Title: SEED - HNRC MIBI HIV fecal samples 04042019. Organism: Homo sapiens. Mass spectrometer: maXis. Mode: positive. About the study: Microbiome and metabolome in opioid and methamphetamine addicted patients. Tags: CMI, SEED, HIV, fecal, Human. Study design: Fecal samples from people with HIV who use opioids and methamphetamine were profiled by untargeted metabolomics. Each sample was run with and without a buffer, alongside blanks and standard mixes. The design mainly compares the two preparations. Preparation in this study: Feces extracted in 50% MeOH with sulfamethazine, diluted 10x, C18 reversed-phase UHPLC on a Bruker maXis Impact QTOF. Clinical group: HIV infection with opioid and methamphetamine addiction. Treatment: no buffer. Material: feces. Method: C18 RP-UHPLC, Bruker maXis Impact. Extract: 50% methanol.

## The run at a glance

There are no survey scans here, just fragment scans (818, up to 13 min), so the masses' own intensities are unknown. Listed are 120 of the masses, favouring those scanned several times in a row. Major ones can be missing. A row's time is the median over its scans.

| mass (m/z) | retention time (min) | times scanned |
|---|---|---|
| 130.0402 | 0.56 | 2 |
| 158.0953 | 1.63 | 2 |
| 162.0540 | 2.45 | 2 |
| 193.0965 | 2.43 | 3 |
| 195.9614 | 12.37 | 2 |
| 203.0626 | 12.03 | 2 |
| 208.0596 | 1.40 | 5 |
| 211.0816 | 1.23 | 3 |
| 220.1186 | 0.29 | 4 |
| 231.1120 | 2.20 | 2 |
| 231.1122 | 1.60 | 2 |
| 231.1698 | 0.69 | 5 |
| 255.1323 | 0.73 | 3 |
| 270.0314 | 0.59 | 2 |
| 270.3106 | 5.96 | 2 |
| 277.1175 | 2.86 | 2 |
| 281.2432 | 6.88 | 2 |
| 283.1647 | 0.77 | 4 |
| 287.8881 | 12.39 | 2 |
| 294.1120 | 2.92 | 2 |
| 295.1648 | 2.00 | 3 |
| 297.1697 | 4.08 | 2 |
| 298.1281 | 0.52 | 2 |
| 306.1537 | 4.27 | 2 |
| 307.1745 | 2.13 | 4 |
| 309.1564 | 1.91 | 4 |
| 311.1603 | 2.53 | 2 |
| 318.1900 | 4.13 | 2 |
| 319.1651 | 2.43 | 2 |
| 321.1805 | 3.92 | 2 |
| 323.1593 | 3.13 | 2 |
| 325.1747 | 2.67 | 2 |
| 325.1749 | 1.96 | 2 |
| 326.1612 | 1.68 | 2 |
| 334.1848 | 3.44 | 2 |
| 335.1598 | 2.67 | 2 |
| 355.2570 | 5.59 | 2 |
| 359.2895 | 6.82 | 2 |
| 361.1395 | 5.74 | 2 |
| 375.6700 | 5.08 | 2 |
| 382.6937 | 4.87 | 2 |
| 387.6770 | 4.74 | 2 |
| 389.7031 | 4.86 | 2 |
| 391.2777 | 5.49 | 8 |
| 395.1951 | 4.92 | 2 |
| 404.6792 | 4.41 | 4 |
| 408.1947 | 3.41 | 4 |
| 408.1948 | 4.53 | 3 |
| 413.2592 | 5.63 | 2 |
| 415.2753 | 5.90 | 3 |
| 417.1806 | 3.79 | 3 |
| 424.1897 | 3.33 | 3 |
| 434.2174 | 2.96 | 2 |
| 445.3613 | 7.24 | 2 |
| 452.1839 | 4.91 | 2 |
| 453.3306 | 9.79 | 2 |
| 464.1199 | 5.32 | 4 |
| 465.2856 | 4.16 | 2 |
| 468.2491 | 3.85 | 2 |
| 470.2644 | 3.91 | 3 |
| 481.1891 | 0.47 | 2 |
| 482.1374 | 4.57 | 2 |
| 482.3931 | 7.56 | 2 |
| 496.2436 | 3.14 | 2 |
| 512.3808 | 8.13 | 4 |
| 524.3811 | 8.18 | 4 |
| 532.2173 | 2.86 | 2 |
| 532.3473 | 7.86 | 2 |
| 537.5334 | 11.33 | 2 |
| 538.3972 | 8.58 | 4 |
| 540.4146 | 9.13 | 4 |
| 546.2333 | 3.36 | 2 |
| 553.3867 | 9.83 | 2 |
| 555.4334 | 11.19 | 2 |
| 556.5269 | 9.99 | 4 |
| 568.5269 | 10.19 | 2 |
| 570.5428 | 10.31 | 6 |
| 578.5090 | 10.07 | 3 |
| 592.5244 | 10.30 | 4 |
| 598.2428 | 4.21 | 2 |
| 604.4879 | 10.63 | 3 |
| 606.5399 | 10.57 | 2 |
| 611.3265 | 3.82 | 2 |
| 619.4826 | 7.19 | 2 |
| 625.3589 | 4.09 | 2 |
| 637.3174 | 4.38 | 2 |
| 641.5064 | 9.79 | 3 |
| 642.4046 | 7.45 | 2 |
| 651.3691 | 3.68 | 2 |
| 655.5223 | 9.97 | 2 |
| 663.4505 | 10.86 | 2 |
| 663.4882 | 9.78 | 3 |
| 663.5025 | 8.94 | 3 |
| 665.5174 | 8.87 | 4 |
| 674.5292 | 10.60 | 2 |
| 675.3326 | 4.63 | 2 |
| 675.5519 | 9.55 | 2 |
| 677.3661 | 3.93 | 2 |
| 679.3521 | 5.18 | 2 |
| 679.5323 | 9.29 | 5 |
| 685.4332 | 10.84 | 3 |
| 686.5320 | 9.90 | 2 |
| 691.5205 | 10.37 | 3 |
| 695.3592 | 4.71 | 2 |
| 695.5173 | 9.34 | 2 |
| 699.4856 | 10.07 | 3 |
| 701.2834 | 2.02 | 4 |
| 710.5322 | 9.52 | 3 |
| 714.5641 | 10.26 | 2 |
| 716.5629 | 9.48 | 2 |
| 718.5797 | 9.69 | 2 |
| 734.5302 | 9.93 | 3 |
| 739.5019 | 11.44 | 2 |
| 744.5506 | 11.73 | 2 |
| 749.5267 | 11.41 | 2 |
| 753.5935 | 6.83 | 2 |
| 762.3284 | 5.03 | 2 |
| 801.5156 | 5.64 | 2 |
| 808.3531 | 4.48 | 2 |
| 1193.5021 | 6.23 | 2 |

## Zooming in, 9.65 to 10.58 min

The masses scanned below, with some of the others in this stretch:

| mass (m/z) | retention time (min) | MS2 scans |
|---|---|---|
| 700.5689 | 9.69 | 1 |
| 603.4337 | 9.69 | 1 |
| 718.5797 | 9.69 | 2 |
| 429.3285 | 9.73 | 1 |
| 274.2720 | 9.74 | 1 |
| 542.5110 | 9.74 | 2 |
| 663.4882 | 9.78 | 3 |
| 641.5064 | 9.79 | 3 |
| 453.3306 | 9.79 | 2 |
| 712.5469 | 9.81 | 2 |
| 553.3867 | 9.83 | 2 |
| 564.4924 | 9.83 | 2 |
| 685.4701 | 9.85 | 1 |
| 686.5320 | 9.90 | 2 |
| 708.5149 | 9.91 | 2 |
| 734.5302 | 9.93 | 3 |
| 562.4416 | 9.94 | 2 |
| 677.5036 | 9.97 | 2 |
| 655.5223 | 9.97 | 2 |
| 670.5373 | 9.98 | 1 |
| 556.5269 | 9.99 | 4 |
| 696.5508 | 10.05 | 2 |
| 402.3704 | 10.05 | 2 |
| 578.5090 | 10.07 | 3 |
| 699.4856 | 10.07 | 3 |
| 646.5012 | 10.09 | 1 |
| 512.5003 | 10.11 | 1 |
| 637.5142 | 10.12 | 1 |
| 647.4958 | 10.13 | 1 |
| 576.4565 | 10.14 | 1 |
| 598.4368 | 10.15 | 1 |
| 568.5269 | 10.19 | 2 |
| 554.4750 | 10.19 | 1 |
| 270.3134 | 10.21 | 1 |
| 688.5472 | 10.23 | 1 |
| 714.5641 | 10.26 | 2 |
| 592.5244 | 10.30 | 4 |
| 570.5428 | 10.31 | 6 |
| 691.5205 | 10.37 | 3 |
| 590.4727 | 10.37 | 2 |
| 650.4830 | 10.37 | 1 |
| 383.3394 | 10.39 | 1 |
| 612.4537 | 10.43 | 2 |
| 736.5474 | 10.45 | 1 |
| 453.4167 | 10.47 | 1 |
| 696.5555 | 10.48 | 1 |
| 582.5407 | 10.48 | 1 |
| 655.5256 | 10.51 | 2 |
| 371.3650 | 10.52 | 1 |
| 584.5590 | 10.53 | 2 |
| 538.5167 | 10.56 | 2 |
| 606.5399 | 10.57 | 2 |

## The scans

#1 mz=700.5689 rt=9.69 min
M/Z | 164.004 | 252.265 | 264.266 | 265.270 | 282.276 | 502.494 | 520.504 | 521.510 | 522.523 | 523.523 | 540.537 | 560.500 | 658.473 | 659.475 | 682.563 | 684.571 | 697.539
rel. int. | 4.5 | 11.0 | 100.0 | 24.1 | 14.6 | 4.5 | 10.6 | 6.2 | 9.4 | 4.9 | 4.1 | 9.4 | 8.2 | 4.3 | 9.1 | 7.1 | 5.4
HexCer 18:1;O2/16:0, C40H77NO8, [M+H]+; hexosylceramide by its class-specific fragments.
Peaks: 523.523 C38H67+; 522.523 C34H68NO2+ (loss of C6H10O6); 520.504 C34H66NO2+ (loss of C6H12O6); 502.494 C34H64NO+ (loss of C6H14O7); 282.276 C18H36NO+; 264.266 C18H34N+; 252.265 C17H34N+

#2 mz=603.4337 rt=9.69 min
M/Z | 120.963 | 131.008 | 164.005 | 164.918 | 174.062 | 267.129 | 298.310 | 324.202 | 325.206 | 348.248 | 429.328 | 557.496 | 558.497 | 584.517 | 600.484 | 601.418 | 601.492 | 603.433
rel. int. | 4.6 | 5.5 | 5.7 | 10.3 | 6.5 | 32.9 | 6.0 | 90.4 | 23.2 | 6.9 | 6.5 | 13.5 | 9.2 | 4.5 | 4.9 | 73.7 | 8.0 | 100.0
Tentative formulas, best first: C35H59N2O6+, score 0.11.

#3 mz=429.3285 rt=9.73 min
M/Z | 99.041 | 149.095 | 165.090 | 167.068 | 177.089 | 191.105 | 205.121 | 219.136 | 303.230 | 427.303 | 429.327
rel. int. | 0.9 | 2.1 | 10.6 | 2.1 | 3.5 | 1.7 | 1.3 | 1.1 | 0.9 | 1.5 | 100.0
Tentative formulas, best first: C23H45N2O5+, score 0.22.

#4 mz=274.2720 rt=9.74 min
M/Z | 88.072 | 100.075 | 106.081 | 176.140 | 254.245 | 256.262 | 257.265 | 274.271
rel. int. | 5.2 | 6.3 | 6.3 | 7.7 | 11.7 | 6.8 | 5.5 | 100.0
Tentative composition C16H36NO2+.

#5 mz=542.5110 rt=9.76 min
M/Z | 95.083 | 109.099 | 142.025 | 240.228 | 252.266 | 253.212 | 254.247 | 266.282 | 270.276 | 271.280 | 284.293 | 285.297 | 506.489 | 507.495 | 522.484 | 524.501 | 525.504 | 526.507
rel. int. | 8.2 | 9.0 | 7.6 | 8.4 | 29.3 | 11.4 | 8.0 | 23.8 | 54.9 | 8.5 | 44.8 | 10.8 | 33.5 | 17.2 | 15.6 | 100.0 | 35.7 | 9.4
Ion C33H68NO4+, likely [M+H]+ of C33H67NO4; structure open. Class: Sphingolipids.
Peaks: 524.501 C33H66NO3+ (loss of H2O); 506.489 C33H64NO2+ (loss of 2 H2O); 284.293 C18H38NO+; 270.276 C17H36NO+; 266.282 C18H36N+; 254.247 C16H32NO+; 253.212 C16H29O2+; 252.266 C17H34N+; 240.228 C15H30NO+; 109.099 C8H13+; 95.083 C7H11+

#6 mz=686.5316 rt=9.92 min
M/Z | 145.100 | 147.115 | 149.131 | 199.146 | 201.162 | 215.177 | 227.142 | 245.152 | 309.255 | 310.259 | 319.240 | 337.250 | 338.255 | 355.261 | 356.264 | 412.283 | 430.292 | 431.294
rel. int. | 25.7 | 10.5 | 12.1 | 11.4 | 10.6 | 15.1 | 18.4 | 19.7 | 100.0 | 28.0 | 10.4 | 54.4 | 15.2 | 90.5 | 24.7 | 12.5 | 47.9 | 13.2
Ion C42H72NO6+, likely [M+H]+ of C42H71NO6; structure open. Class: Steroids and steroid derivatives.
Peaks: 430.292 C26H40NO4+; 412.283 C26H38NO3+; 355.261 C24H35O2+; 337.250 C24H33O+; 319.240 C24H31+; 309.255 C23H33+; 245.152 C16H21O2+; 227.142 C16H19O+; 215.177 C16H23+; 201.162 C15H21+; 199.146 C15H19+; 149.131 C11H17+; 147.115 C11H15+; 145.100 C11H13+
Possible structures for C42H71NO6 [M+H]+ (probability): CCCCCCCCCCCCCCCC(=O)OC1CCC2(C)C(CCC3C2CC(=O)C2(C)C(C(C)CCC(=O)NCC(=O)O)CCC32)C1 (in silico): 18%; something else: 82%

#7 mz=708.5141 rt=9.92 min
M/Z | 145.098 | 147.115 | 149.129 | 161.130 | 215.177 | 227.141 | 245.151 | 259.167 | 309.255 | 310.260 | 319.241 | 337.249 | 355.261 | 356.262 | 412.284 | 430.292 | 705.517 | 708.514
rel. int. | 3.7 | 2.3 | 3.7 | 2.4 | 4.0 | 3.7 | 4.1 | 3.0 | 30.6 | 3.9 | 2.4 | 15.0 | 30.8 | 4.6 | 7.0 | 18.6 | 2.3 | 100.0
Comes out with scan 6, and together they fit one molecule, C42H71NO6, as [M+H]+ there and [M+Na]+ here. That would make the ion C42H71NNaO6+.
Peaks: 708.514 C42H71NNaO6+ (precursor); 412.284 C26H38NO3+; 319.241 C24H31+; 227.141 C16H19O+

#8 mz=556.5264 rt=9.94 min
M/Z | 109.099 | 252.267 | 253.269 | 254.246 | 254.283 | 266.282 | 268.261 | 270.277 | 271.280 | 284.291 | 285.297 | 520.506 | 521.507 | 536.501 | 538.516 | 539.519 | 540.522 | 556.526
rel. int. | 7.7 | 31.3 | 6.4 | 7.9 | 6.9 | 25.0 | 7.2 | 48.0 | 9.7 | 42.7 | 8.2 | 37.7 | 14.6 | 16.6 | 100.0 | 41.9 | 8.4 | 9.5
Ion C34H70NO4+, likely [M+H]+ of C34H69NO4; structure open. Class: Sphingolipids.
Peaks: 556.526 C34H70NO4+ (precursor); 538.516 C34H68NO3+ (loss of H2O); 520.506 C34H66NO2+ (loss of 2 H2O); 284.291 C18H38NO+; 270.277 C17H36NO+; 268.261 C17H34NO+; 266.282 C18H36N+; 254.283 C17H36N+; 254.246 C16H32NO+; 252.267 C17H34N+; 109.099 C8H13+

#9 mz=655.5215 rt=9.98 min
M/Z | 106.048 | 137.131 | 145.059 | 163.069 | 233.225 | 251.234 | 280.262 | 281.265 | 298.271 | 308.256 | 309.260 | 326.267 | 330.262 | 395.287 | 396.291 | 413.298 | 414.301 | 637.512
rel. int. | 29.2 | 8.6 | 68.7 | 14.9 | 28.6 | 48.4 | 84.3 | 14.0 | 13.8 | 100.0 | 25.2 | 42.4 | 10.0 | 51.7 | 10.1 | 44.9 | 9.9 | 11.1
Ion C37H71N2O7+, likely [M+H]+ of C37H70N2O7; structure open. Class: Carboxylic acids and derivatives.
Peaks: 637.512 C37H69N2O6+ (loss of H2O); 413.298 C22H41N2O5+; 395.287 C22H39N2O4+; 330.262 C18H36NO4+; 326.267 C19H36NO3+; 308.256 C19H34NO2+; 298.271 C18H36NO2+; 280.262 C18H34NO+; 251.234 C17H31O+; 233.225 C17H29+; 163.069 C5H11N2O4+; 145.059 C5H9N2O3+; 137.131 C10H17+; 106.048 C3H8NO3+
Possible structures for C37H70N2O7 [M+H]+ (probability): CC(C)CCCCCCCCCCCC(=O)OC(CCCCCCCCCCCC(C)C)CC(=O)NCC(=O)NC(CO)C(=O)O: 49%; NAGlySer 15:0/17:0, CCCCCCCCCCCCCCC(=O)OC(CCCCCCCC)CCCCCCCC(=O)NCC(=O)NC(CO)C(=O)O: 5%; something else: 46%

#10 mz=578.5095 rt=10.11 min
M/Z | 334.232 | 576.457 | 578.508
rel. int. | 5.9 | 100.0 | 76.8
Elutes with scan 8, and the two masses fit one molecule, C34H69NO4, as [M+H]+ there and [M+Na]+ here. The ion is then C34H69NNaO4+.

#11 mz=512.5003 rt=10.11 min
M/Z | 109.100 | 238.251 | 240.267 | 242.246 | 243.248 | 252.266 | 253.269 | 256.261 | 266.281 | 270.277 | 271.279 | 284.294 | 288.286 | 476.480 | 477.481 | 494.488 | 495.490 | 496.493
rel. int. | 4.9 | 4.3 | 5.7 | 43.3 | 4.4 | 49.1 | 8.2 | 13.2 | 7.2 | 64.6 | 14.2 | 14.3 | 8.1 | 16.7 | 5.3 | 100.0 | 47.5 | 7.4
Ion C32H66NO3+, likely [M+H]+ of C32H65NO3; structure open. Class: Sphingolipids.
Peaks: 494.488 C32H64NO2+ (loss of H2O); 476.480 C32H62NO+ (loss of 2 H2O); 288.286 C17H38NO2+; 284.294 C18H38NO+; 270.277 C17H36NO+; 266.281 C18H36N+; 256.261 C16H34NO+; 252.266 C17H34N+; 242.246 C15H32NO+; 240.267 C16H34N+; 238.251 C16H32N+; 109.100 C8H13+

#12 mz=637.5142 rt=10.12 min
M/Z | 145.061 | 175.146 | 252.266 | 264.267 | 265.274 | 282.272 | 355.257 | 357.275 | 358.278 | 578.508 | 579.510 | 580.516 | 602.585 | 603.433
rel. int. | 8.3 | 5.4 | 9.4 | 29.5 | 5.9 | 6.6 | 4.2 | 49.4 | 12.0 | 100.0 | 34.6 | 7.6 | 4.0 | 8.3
Tentative composition C42H69O4+. This scan alone may not settle the call.

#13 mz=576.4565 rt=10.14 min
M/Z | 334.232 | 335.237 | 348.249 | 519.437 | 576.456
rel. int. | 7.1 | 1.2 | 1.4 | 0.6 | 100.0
Ion C33H63NNaO5+, likely [M+Na]+ of C33H63NO5; structure open. Class: Carboxylic acids and derivatives.
Peaks: 576.456 C33H63NNaO5+ (precursor); 348.249 C19H35NNaO3+; 334.232 C18H33NNaO3+
Possible structures for C33H63NO5 [M+Na]+ (probability): Topostin B-553, CCCCCCCCCCCCCC(CC(=O)NCC(=O)O)OC(=O)CCCCCCCCCCCC(C)C: 29%; NAGly 15:0/16:0, CCCCCCCCCCCCCCC(=O)OC(CCCCCCCC)CCCCCCC(=O)NCC(=O)O: 26%; CC(C)CCCCCCCCCCCC(=O)OC(CCCCCCCCCCC(C)C)CC(=O)NCC(=O)O: 8%; CC(C)CCCCCCCCCCCC(CC(=O)NCC(=O)O)OC(=O)CCCCCCCCCCC(C)C: 5%; something else: 32%

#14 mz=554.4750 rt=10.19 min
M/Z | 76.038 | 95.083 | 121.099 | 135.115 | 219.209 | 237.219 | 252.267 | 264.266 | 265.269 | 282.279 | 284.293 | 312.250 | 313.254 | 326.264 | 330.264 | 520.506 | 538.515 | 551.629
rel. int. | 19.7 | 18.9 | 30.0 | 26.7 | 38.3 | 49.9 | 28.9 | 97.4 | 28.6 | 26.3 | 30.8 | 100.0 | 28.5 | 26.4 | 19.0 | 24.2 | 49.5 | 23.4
Appears at about the same time as scan 13, and the two masses fit one molecule, C33H63NO5, as [M+Na]+ there and [M+H]+ here. Tentatively CC(C)CCCCCCCCCCCC(=O)OC(CCCCCCCCCCC(C)C)CC(=O)NCC(=O)O or a related isomer (C33H63NO5, [M+H]+). Class: Carboxylic acids and derivatives.
Peaks: 330.264 C18H36NO4+; 326.264 C19H36NO3+; 312.250 C18H34NO3+; 284.293 C18H38NO+; 282.279 C18H36NO+; 264.266 C18H34N+; 252.267 C17H34N+; 237.219 C16H29O+; 219.209 C16H27+; 135.115 C10H15+; 121.099 C9H13+; 95.083 C7H11+; 76.038 C2H6NO2+
Possible structures for C33H63NO5 [M+H]+ (probability): CC(C)CCCCCCCCCCCC(=O)OC(CCCCCCCCCCC(C)C)CC(=O)NCC(=O)O: 14%; Topostin B-553, CCCCCCCCCCCCCC(CC(=O)NCC(=O)O)OC(=O)CCCCCCCCCCCC(C)C: 10%; something else: 76%

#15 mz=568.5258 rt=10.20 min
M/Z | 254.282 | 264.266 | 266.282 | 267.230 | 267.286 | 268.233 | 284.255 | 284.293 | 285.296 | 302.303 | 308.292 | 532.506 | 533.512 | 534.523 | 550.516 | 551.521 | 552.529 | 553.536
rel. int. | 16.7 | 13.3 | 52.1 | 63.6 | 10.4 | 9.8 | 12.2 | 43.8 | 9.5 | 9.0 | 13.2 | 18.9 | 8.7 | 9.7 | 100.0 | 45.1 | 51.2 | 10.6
Tentatively the lipid Cer 35:1;O3 (C35H69NO4, [M+H]+).
Peaks: 550.516 C35H68NO3+ (loss of H2O); 532.506 C35H66NO2+ (loss of 2 H2O); 308.292 C20H38NO+; 302.303 C18H40NO2+; 284.293 C18H38NO+; 284.255 C17H34NO2+; 267.230 C17H31O2+; 266.282 C18H36N+; 264.266 C18H34N+; 254.282 C17H36N+

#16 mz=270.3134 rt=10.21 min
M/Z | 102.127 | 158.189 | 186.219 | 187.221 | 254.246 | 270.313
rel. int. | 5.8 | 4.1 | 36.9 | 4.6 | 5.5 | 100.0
Tentative composition C18H40N+.
Peaks: 270.313 C18H40N+ (precursor); 186.219 C12H28N+ (loss of C6H12); 158.189 C10H24N+ (loss of C8H16); 102.127 C6H16N+ (loss of C12H24)

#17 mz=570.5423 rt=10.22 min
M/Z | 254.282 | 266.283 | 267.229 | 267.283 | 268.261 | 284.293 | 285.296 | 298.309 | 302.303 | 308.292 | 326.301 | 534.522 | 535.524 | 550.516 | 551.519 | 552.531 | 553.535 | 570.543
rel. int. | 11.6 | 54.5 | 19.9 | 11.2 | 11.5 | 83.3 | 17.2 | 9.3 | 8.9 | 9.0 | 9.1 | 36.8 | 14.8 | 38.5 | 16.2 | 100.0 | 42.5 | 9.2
Tentatively the lipid Cer 35:0;O3 (C35H71NO4, [M+H]+).
Peaks: 570.543 C35H72NO4+ (precursor); 552.531 C35H70NO3+ (loss of H2O); 534.522 C35H68NO2+ (loss of 2 H2O); 326.301 C20H40NO2+; 308.292 C20H38NO+; 302.303 C18H40NO2+; 298.309 C19H40NO+; 284.293 C18H38NO+; 268.261 C17H34NO+; 267.229 C17H31O2+; 266.283 C18H36N+; 254.282 C17H36N+

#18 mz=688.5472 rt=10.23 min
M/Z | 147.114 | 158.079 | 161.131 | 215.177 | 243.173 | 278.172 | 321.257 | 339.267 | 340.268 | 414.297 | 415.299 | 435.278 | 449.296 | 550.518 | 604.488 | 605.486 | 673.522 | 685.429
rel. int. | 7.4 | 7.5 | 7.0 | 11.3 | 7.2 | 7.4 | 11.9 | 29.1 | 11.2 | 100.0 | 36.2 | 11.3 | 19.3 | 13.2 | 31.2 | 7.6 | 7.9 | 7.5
Ion C42H74NO6+, likely [M+H]+ of C42H73NO6; structure open. Class: Steroids and steroid derivatives.
Peaks: 605.486 C41H65O3+; 604.488 C37H66NO5+ (loss of C5H8O); 550.518 C35H68NO3+ (loss of C7H6O3); 414.297 C26H40NO3+; 339.267 C24H35O+; 321.257 C24H33+; 278.172 C16H24NO3+; 243.173 C17H23O+; 215.177 C16H23+; 161.131 C12H17+; 158.079 C7H12NO3+; 147.114 C11H15+
Possible structures for C42H73NO6 [M+H]+ (probability): CCCCCCCCCCCCCCCC(=O)OC1CCC2(C)C(CCC3C2CC(O)C2(C)C(C(C)CCC(=O)NCC(=O)O)CCC32)C1: 45%; something else: 55%

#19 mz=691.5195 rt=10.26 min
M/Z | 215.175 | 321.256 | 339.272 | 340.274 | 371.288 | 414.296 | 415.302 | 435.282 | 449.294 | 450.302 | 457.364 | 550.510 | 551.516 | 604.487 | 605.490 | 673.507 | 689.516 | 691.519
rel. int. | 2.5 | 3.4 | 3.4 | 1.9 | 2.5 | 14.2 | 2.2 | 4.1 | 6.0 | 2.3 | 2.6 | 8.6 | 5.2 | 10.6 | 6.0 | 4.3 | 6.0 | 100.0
Ion C38H72N2NaO7+, likely [M+Na]+ of C38H72N2O7; structure open. Another ion of the same compound would help confirm this.
Peaks: 673.507 C38H70N2NaO6+ (loss of H2O); 551.516 C37H68NaO+ (loss of CH4N2O6); 449.294 C23H42N2NaO5+; 435.282 C22H40N2NaO5+; 414.296 C24H41NNaO3+; 321.256 C24H33+

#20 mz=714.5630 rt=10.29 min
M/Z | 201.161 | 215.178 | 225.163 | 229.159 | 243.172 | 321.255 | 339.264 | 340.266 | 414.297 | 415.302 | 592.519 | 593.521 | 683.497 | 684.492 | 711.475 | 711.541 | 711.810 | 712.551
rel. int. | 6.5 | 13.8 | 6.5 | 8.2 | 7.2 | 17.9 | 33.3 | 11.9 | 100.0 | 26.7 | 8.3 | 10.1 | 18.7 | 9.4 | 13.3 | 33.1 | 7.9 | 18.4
Ion C44H76NO6+, likely [M+H]+ of C44H75NO6; structure open. Class: Steroids and steroid derivatives.
Peaks: 593.521 C41H69O2+ (loss of C3H7NO4); 414.297 C26H40NO3+; 339.264 C24H35O+; 321.255 C24H33+; 243.172 C17H23O+; 229.159 C16H21O+; 225.163 C17H21+; 215.178 C16H23+; 201.161 C15H21+
Possible structures for C44H75NO6 [M+H]+ (probability): CCCCCCCCC=CCCCCCCCC(=O)OC1CCC2(C)C(CCC3C2CC(O)C2(C)C(C(C)CCC(=O)NCC(=O)O)CCC32)C1 (in silico): 14%; something else: 86%

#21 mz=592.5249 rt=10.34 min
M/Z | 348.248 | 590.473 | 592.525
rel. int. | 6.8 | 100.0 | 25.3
Appears at about the same time as scan 17, and together they fit one molecule, C35H71NO4, as [M+H]+ there and [M+Na]+ here. That would make the ion C35H71NNaO4+.

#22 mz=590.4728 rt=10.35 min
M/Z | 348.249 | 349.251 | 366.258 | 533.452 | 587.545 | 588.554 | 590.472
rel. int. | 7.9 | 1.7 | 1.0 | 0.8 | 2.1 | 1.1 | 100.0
Ion C34H65NNaO5+, likely [M+Na]+ of C34H65NO5; structure open. Class: Carboxylic acids and derivatives.
Peaks: 590.472 C34H65NNaO5+ (precursor); 348.249 C19H35NNaO3+
Possible structures for C34H65NO5 [M+Na]+ (probability): CC(C)CCCCCCCCCCCC(=O)OC(CCCCCCCCCCCC(C)C)CC(=O)NCC(=O)O: 49%; NAGly 15:0/17:0, CCCCCCCCCCCCCCC(=O)OC(CCCCCCCC)CCCCCCCC(=O)NCC(=O)O: 16%; CCCCCCCCCCCCCCC(CC(=O)NCC(=O)O)OC(=O)CCCCCCCCCCCC(C)C: 5%; something else: 30%

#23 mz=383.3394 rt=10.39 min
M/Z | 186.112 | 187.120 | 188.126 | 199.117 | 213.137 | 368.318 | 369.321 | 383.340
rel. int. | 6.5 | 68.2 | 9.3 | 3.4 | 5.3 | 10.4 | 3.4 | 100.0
Tentative composition C26H43N2+.
Peaks: 383.340 C26H43N2+ (precursor); 213.137 C14H17N2+ (loss of C12H26); 187.120 C12H15N2+ (loss of C14H28)

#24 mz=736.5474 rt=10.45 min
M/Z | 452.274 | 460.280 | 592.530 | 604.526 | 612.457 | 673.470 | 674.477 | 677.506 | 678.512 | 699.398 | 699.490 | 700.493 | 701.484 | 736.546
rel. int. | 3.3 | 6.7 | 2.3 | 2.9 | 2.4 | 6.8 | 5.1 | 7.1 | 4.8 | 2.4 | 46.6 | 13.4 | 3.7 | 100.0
Tentative composition C44H75NNaO6+. This scan alone may not settle the call.

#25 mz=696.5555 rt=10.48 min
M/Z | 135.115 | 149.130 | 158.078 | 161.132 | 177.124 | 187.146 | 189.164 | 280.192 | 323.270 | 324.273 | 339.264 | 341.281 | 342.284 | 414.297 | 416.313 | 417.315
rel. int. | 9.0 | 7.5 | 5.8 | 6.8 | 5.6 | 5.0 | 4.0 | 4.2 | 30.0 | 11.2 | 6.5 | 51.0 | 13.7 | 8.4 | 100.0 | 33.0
[M+H]+ of C44H73NO5; probably CCCCCC=CCC=CCCCCCCCC(=O)OC1CCC2(C)C(CCC3C2CCC2(C)C(C(C)CCC(=O)NCC(=O)O)CCC32)C1 or a near isomer. Class: Steroids and steroid derivatives.
Peaks: 416.313 C26H42NO3+; 414.297 C26H40NO3+; 341.281 C24H37O+; 339.264 C24H35O+; 323.270 C24H35+; 187.146 C14H19+; 161.132 C12H17+; 158.078 C7H12NO3+; 149.130 C11H17+; 135.115 C10H15+

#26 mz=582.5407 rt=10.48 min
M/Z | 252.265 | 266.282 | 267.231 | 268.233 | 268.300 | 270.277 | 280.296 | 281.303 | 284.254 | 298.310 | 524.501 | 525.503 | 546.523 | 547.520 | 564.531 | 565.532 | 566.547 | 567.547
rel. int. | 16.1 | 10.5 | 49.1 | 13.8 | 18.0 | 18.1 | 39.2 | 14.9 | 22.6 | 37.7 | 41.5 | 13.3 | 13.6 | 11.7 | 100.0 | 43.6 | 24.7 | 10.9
Ion C36H72NO4+, likely [M+H]+ of C36H71NO4; structure open. Class: Sphingolipids.
Peaks: 564.531 C36H70NO3+ (loss of H2O); 546.523 C36H68NO2+ (loss of 2 H2O); 524.501 C33H66NO3+ (loss of C3H6O); 298.310 C19H40NO+; 284.254 C17H34NO2+; 280.296 C19H38N+; 270.277 C17H36NO+; 268.300 C18H38N+; 267.231 C17H31O2+; 266.282 C18H36N+; 252.265 C17H34N+

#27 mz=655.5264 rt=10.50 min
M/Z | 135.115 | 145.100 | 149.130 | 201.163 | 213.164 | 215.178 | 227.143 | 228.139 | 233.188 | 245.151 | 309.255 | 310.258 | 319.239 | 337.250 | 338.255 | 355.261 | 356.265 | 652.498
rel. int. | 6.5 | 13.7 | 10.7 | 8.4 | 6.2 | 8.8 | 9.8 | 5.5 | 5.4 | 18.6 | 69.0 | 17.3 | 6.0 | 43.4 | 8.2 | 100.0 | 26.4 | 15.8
Ion C42H71O5+, likely [M+H]+ of C42H70O5; structure open. Class: Steroids and steroid derivatives. This scan alone may not settle the call.
Peaks: 355.261 C24H35O2+; 337.250 C24H33O+; 319.239 C24H31+; 309.255 C23H33+; 245.151 C16H21O2+; 233.188 C16H25O+; 227.143 C16H19O+; 215.178 C16H23+; 201.163 C15H21+; 149.130 C11H17+; 145.100 C11H13+; 135.115 C10H15+
Possible structures for C42H70O5 [M+H]+ (probability): 12-keto lithocholic acid-oleic acid, CCCCCCCCC=CCCCCCCCC(=O)OC1CCC2(C)C(CCC3C2CC(=O)C2(C)C(C(C)CCC(=O)O)CCC32)C1 (in silico): 17%; something else: 83%

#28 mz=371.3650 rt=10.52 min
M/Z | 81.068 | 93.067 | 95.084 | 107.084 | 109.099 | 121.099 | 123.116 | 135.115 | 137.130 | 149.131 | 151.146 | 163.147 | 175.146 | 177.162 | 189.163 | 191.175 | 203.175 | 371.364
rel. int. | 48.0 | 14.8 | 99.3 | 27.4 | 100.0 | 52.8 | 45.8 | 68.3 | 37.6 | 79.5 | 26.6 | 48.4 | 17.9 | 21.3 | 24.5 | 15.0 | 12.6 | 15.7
Ion formula C27H47+; adduct and structure open. Class: Steroids and steroid derivatives.
Peaks: 371.364 C27H47+ (precursor); 189.163 C14H21+ (loss of C13H26); 177.162 C13H21+ (loss of C14H26); 175.146 C13H19+ (loss of C14H28); 163.147 C12H19+; 151.146 C11H19+; 149.131 C11H17+; 137.130 C10H17+; 135.115 C10H15+; 123.116 C9H15+; 121.099 C9H13+; 109.099 C8H13+; 107.084 C8H11+; 95.084 C7H11+; 81.068 C6H9+

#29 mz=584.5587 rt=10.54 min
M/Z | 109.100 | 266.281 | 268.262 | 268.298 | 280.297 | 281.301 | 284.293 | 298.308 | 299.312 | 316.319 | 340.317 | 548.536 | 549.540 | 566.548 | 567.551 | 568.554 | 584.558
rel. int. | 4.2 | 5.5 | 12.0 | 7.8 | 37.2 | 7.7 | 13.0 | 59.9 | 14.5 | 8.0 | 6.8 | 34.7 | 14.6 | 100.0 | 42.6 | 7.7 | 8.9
Ion C36H74NO4+, likely [M+H]+ of C36H73NO4; structure open. Class: Sphingolipids.
Peaks: 584.558 C36H74NO4+ (precursor); 566.548 C36H72NO3+ (loss of H2O); 548.536 C36H70NO2+ (loss of 2 H2O); 340.317 C21H42NO2+; 316.319 C19H42NO2+; 298.308 C19H40NO+; 284.293 C18H38NO+; 280.297 C19H38N+; 268.298 C18H38N+; 268.262 C17H34NO+; 266.281 C18H36N+; 109.100 C8H13+

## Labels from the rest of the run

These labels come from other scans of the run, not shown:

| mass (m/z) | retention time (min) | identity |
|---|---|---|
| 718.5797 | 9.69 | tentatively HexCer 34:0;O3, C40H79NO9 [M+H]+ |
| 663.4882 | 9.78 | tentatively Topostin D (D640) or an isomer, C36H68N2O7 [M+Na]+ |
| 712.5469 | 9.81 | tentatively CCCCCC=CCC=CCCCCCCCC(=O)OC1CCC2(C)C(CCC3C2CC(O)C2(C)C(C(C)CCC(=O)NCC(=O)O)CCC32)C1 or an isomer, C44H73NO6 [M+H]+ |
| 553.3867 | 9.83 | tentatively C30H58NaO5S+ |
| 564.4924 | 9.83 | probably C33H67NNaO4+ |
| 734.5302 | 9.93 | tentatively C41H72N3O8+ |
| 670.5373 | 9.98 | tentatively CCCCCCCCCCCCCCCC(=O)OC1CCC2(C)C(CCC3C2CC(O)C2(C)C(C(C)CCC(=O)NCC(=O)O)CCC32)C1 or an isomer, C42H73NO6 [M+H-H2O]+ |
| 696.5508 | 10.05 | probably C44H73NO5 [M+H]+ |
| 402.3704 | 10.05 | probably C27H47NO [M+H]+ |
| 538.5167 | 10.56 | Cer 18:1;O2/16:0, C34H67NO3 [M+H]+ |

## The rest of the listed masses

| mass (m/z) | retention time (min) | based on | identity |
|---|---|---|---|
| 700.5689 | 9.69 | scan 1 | HexCer 18:1;O2/16:0, C40H77NO8 [M+H]+ |
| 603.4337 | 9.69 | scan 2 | unknown |
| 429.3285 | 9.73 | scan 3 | unknown |
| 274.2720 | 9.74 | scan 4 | tentatively C16H36NO2+ |
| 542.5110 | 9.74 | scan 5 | probably C33H67NO4 [M+H]+ |
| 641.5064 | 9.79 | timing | probably [M+H]+ of the molecule that gives 663.4882 (tentatively Topostin D (D640) or an isomer) |
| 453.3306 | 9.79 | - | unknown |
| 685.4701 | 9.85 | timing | probably [M+2Na-H]+ of the molecule that gives 663.4882 (tentatively Topostin D (D640) or an isomer) |
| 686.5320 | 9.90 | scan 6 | probably C42H71NO6 [M+H]+ |
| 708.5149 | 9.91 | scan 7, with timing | probably [M+Na]+ of the molecule that gives 686.5320 (C42H71NO6) |
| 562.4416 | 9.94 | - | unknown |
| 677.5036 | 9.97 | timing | probably [M+Na]+ of the molecule that gives 655.5223 (C37H70N2O7) |
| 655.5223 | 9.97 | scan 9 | probably C37H70N2O7 [M+H]+ |
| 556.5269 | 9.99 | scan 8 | probably C34H69NO4 [M+H]+ |
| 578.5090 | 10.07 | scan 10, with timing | probably [M+Na]+ of the molecule that gives 556.5269 (C34H69NO4) |
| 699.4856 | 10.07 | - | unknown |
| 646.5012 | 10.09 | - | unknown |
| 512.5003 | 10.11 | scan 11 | probably C32H65NO3 [M+H]+ |
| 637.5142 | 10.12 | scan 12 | tentatively C42H69O4+ |
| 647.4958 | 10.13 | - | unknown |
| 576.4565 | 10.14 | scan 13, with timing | probably [M+Na]+ of the molecule that gives 554.4750 (C33H63NO5) |
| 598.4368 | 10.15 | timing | probably [M+2Na-H]+ of the molecule that gives 554.4750 (C33H63NO5) |
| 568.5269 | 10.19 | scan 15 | tentatively Cer 35:1;O3, C35H69NO4 [M+H]+ |
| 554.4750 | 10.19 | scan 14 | tentatively CC(C)CCCCCCCCCCCC(=O)OC(CCCCCCCCCCC(C)C)CC(=O)NCC(=O)O or an isomer, C33H63NO5 [M+H]+ |
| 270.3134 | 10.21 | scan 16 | tentatively C18H40N+ |
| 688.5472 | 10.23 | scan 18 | probably C42H73NO6 [M+H]+ |
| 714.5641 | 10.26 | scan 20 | probably C44H75NO6 [M+H]+ |
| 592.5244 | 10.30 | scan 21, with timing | probably [M+Na]+ of the molecule that gives 570.5428 (tentatively Cer 35:0;O3) |
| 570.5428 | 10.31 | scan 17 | tentatively Cer 35:0;O3, C35H71NO4 [M+H]+ |
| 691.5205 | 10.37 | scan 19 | probably C38H72N2O7 [M+Na]+ |
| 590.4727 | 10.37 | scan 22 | probably C34H65NO5 [M+Na]+ |
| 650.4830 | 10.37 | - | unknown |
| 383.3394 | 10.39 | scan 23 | tentatively C26H43N2+ |
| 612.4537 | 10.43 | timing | probably [M+2Na-H]+ of the molecule that gives 590.4727 (C34H65NO5) |
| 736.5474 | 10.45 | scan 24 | tentatively C44H75NNaO6+ |
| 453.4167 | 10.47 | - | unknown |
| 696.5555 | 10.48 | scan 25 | likely CCCCCC=CCC=CCCCCCCCC(=O)OC1CCC2(C)C(CCC3C2CCC2(C)C(C(C)CCC(=O)NCC(=O)O)CCC32)C1 or an isomer, C44H73NO5 [M+H]+ |
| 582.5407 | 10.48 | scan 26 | probably C36H71NO4 [M+H]+ |
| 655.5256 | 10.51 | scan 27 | probably C42H70O5 [M+H]+ |
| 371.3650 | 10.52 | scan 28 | C27H47+ |
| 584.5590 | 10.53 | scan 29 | probably C36H73NO4 [M+H]+ |
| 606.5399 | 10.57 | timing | probably [M+Na]+ of the molecule that gives 584.5590 (C36H73NO4) |

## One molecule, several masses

- At 9.78 min, 3 masses probably come from one molecule, tentatively Topostin D (D640) or an isomer (C36H68N2O7): 663.4882 [M+Na]+, 641.5064 [M+H]+ and 685.4701 [M+2Na-H]+.
- At 9.90 min, 2 masses probably come from one molecule, C42H71NO6: 686.5320 [M+H]+ and 708.5149 [M+Na]+.
- At 9.97 min, 2 masses probably come from one molecule, C37H70N2O7: 655.5223 [M+H]+ and 677.5036 [M+Na]+.
- At 9.99 min, 2 masses probably come from one molecule, C34H69NO4: 556.5269 [M+H]+ and 578.5090 [M+Na]+.
- At 10.19 min, 3 masses probably come from one molecule, tentatively CC(C)CCCCCCCCCCCC(=O)OC(CCCCCCCCCCC(C)C)CC(=O)NCC(=O)O or an isomer (C33H63NO5): 554.4750 [M+H]+, 576.4565 [M+Na]+ and 598.4368 [M+2Na-H]+.
- At 10.31 min, 2 masses probably come from one molecule, tentatively Cer 35:0;O3 (C35H71NO4): 570.5428 [M+H]+ and 592.5244 [M+Na]+.
- At 10.37 min, 2 masses probably come from one molecule, C34H65NO5: 590.4727 [M+Na]+ and 612.4537 [M+2Na-H]+.
- At 10.53 min, 2 masses probably come from one molecule, C36H73NO4: 584.5590 [M+H]+ and 606.5399 [M+Na]+.